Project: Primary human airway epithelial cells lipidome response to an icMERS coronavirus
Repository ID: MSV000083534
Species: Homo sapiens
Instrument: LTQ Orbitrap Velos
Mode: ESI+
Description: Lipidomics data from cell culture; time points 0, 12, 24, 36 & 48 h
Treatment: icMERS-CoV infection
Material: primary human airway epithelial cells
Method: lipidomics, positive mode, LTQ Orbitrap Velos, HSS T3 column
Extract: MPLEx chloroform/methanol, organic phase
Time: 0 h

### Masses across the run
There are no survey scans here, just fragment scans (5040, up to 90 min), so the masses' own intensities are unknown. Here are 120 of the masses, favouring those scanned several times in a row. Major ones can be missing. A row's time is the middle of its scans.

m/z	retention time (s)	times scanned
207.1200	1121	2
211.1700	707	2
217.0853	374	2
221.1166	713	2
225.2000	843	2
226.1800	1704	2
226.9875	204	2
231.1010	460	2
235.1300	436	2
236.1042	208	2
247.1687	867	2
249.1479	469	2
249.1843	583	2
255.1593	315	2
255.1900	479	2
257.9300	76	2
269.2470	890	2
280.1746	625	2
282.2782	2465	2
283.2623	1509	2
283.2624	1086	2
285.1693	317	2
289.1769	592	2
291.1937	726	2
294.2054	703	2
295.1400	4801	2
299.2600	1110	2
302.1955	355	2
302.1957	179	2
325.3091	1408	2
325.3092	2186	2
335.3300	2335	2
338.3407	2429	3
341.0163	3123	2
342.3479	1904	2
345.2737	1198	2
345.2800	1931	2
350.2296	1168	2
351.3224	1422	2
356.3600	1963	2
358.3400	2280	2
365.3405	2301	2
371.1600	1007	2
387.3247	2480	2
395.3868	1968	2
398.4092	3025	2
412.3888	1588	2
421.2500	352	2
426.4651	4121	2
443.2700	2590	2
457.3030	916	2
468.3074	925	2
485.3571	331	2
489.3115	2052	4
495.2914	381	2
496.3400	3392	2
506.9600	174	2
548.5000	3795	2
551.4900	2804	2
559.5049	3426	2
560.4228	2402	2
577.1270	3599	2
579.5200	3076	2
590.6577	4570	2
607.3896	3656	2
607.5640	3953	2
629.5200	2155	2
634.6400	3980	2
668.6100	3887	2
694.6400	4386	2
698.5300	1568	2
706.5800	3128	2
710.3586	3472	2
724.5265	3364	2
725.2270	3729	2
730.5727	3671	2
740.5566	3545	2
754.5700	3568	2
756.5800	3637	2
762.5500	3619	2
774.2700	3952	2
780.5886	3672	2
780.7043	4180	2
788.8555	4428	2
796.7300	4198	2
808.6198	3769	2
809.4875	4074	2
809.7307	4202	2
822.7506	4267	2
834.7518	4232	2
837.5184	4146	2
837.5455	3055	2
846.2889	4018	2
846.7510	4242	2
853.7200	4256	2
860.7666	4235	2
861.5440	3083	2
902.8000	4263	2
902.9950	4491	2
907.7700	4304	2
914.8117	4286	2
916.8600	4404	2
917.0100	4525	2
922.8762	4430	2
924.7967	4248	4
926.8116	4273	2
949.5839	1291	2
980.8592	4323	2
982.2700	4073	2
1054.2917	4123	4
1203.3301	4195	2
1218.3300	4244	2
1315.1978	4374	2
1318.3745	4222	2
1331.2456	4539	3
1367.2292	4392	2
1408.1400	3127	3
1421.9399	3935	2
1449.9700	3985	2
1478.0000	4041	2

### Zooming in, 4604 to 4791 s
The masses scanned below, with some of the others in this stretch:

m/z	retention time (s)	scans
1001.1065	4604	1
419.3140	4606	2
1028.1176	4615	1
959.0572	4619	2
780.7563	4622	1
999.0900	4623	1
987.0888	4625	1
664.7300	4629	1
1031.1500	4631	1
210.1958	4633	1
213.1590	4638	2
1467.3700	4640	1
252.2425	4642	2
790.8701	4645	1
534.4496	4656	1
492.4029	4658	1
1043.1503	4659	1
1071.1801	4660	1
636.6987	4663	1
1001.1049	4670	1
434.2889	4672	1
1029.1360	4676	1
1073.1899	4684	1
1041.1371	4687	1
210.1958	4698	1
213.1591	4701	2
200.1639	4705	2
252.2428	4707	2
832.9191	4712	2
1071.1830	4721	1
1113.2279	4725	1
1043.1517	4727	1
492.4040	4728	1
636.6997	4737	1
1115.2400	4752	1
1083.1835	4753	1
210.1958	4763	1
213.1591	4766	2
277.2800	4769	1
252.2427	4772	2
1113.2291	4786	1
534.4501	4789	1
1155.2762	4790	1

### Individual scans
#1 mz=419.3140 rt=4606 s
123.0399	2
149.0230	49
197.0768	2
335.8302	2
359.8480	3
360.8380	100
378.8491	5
Likely formula C26H42O4 ([M+H]+, ion C26H43O4+). Some main peaks are unassigned, so the spectrum may be mixed.

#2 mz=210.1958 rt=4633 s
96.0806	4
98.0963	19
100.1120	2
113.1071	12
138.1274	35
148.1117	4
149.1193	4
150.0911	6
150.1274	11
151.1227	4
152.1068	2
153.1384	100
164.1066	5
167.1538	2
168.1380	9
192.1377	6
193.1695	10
Likely formula C12H23N3 ([M+H]+, ion C12H24N3+). Confidence 0.85.
Peaks: 96.0806: C6H10N+; 98.0963: C6H12N+; 113.1071: C6H13N2+; 138.1274: C9H16N+; 150.1274: C10H16N+; 151.1227: C9H15N2+; 153.1384: C9H17N2+; 193.1695: C12H21N2+

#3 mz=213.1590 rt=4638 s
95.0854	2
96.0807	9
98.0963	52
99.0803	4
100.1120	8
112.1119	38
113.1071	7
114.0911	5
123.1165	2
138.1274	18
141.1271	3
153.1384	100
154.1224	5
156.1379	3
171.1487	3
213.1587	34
Composition C11H21N2O2+; not identified further. Confidence 0.99.
Peaks: 96.0807: C6H10N+; 98.0963: C6H12N+; 100.1120: C6H14N+; 112.1119: C7H14N+; 113.1071: C6H13N2+; 114.0911: C6H12NO+; 138.1274: C9H16N+; 153.1384: C9H17N2+; 154.1224: C9H16NO+; 213.1587: C11H21N2O2+ (precursor)

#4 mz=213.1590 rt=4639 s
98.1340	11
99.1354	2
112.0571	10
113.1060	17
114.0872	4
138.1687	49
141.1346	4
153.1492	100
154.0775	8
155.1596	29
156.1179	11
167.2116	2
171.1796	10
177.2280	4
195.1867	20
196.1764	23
Composition C11H21N2O2+; not identified further. A better scan would help confirm this. Some main peaks are unassigned, so the spectrum may be mixed.

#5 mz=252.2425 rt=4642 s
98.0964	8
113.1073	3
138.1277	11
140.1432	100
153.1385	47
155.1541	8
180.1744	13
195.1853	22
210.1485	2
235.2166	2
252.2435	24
Likely formula C15H29N3 ([M+H]+, ion C15H30N3+). Confidence 0.98.
Peaks: 98.0964: C6H12N+; 138.1277: C9H16N+; 140.1432: C9H18N+; 153.1385: C9H17N2+; 155.1541: C9H19N2+; 180.1744: C12H22N+; 195.1853: C12H23N2+; 252.2435: C15H30N3+ (precursor)

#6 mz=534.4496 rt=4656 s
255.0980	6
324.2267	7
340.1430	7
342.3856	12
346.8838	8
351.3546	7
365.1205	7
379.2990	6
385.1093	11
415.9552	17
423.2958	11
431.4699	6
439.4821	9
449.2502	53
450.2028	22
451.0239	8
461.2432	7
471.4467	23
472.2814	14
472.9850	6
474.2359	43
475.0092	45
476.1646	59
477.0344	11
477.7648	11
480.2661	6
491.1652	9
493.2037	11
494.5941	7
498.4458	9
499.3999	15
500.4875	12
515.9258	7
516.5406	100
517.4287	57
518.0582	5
Ion formula probably C33H60NO4+.

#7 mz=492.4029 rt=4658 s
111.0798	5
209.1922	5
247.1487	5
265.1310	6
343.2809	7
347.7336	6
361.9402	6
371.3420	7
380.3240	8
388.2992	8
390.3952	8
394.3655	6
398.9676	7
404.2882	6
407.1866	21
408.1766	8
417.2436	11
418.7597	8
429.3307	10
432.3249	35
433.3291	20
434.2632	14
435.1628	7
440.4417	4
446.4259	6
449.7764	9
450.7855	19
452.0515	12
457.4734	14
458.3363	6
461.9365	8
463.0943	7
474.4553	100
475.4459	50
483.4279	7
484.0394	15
Ion formula probably C30H54NO4+. Some main peaks are unassigned, so the spectrum may be mixed.

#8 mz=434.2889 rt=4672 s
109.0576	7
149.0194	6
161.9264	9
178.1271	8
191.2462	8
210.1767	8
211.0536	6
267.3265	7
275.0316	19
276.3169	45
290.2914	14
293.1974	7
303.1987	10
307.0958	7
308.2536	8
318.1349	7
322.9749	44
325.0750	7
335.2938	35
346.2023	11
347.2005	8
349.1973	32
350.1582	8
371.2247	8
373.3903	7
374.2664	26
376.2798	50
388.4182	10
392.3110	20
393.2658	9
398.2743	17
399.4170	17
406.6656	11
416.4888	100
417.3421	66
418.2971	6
Ion formula probably C25H40NO5+. Some main peaks are unassigned, so the spectrum may be mixed.

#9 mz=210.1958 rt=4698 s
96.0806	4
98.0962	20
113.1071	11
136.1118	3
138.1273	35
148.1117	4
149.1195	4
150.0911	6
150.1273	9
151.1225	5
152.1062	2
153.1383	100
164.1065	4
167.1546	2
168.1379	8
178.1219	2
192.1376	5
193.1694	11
Likely formula C12H23N3 ([M+H]+, ion C12H24N3+). Confidence 0.85.
Peaks: 98.0962: C6H12N+; 113.1071: C6H13N2+; 138.1273: C9H16N+; 150.1273: C10H16N+; 151.1225: C9H15N2+; 153.1383: C9H17N2+; 193.1694: C12H21N2+

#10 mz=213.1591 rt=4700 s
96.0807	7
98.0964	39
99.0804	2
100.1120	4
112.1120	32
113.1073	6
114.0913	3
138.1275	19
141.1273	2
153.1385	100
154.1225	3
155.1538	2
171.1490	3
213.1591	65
Composition C11H21N2O2+; not identified further. Confidence 0.99.
Peaks: 96.0807: C6H10N+; 98.0964: C6H12N+; 112.1120: C7H14N+; 113.1073: C6H13N2+; 138.1275: C9H16N+; 153.1385: C9H17N2+; 213.1591: C11H21N2O2+ (precursor)

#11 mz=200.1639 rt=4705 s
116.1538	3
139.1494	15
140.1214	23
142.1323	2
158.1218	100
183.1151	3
Ion formula probably C11H22NO2+. Some main peaks are unassigned, so the spectrum may be mixed.

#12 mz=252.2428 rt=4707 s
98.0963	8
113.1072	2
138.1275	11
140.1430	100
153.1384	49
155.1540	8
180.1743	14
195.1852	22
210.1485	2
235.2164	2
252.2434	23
Likely formula C15H29N3 ([M+H]+, ion C15H30N3+). Confidence 0.98.
Peaks: 98.0963: C6H12N+; 138.1275: C9H16N+; 140.1430: C9H18N+; 153.1384: C9H17N2+; 155.1540: C9H19N2+; 180.1743: C12H22N+; 195.1852: C12H23N2+; 252.2434: C15H30N3+ (precursor)

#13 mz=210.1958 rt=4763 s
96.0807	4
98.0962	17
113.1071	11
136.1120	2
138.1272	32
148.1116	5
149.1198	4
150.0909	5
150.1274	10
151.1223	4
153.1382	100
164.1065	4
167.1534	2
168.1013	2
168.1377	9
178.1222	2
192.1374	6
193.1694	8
Likely formula C12H23N3 ([M+H]+, ion C12H24N3+). Confidence 0.85.
Peaks: 98.0962: C6H12N+; 113.1071: C6H13N2+; 138.1272: C9H16N+; 150.1274: C10H16N+; 151.1223: C9H15N2+; 153.1382: C9H17N2+; 193.1694: C12H21N2+

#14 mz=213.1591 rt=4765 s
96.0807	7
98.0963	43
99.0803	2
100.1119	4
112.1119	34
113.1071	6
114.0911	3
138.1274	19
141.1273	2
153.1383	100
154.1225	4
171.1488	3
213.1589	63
Composition C11H21N2O2+; not identified further. Confidence 0.99.
Peaks: 96.0807: C6H10N+; 98.0963: C6H12N+; 112.1119: C7H14N+; 113.1071: C6H13N2+; 138.1274: C9H16N+; 153.1383: C9H17N2+; 213.1589: C11H21N2O2+ (precursor)

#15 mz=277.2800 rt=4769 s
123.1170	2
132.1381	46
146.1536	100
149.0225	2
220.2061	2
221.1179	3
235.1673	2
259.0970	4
No formula scored well. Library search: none.

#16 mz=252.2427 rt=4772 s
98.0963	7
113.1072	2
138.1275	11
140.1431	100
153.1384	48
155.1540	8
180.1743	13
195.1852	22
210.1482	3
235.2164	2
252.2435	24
Likely formula C15H29N3 ([M+H]+, ion C15H30N3+). Confidence 0.98.
Peaks: 98.0963: C6H12N+; 138.1275: C9H16N+; 140.1431: C9H18N+; 153.1384: C9H17N2+; 155.1540: C9H19N2+; 180.1743: C12H22N+; 195.1852: C12H23N2+; 252.2435: C15H30N3+ (precursor)

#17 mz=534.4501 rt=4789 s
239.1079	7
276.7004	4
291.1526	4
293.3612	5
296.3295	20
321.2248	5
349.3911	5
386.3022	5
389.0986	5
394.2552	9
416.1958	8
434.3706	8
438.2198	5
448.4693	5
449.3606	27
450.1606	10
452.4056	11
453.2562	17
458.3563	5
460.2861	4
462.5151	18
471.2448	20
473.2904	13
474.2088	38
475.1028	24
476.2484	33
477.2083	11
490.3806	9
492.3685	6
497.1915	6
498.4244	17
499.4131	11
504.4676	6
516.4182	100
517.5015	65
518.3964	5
Ion formula probably C33H60NO4+.

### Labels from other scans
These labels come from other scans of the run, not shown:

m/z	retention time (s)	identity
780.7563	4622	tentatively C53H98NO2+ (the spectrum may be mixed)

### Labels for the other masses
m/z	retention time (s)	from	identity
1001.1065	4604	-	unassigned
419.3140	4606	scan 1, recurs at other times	probably C26H42O4 [M+H]+ (the spectrum may be mixed) (perhaps background, or a peak's tail)
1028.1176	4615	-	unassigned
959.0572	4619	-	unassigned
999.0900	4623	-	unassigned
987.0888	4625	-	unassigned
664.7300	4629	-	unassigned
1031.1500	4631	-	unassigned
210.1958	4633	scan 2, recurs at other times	probably C12H23N3 [M+H]+ (perhaps background, or a peak's tail)
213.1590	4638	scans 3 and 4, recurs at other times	C11H21N2O2+ (perhaps background, or a peak's tail)
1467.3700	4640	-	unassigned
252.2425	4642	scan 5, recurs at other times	probably C15H29N3 [M+H]+ (perhaps background, or a peak's tail)
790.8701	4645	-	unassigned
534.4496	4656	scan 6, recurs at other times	tentatively C33H60NO4+ (perhaps background, or a peak's tail)
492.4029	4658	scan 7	tentatively C30H54NO4+ (the spectrum may be mixed)
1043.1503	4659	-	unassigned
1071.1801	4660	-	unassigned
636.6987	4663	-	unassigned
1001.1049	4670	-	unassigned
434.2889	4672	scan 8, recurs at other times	tentatively C25H40NO5+ (the spectrum may be mixed) (perhaps background, or a peak's tail)
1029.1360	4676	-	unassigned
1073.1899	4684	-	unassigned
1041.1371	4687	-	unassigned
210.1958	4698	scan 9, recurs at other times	probably C12H23N3 [M+H]+ (perhaps background, or a peak's tail)
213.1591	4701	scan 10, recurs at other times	C11H21N2O2+ (perhaps background, or a peak's tail)
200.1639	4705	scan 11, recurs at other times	tentatively C11H22NO2+ (the spectrum may be mixed) (perhaps background, or a peak's tail)
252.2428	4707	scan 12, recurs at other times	probably C15H29N3 [M+H]+ (perhaps background, or a peak's tail)
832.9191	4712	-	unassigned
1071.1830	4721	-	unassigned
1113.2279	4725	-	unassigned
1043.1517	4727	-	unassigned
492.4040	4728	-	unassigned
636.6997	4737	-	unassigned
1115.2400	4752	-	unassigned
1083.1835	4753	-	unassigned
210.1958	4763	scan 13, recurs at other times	probably C12H23N3 [M+H]+ (perhaps background, or a peak's tail)
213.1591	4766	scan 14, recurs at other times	C11H21N2O2+ (perhaps background, or a peak's tail)
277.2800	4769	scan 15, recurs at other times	unassigned (perhaps background, or a peak's tail)
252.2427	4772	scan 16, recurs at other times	probably C15H29N3 [M+H]+ (perhaps background, or a peak's tail)
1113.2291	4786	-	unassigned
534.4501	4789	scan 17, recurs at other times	tentatively C33H60NO4+ (perhaps background, or a peak's tail)
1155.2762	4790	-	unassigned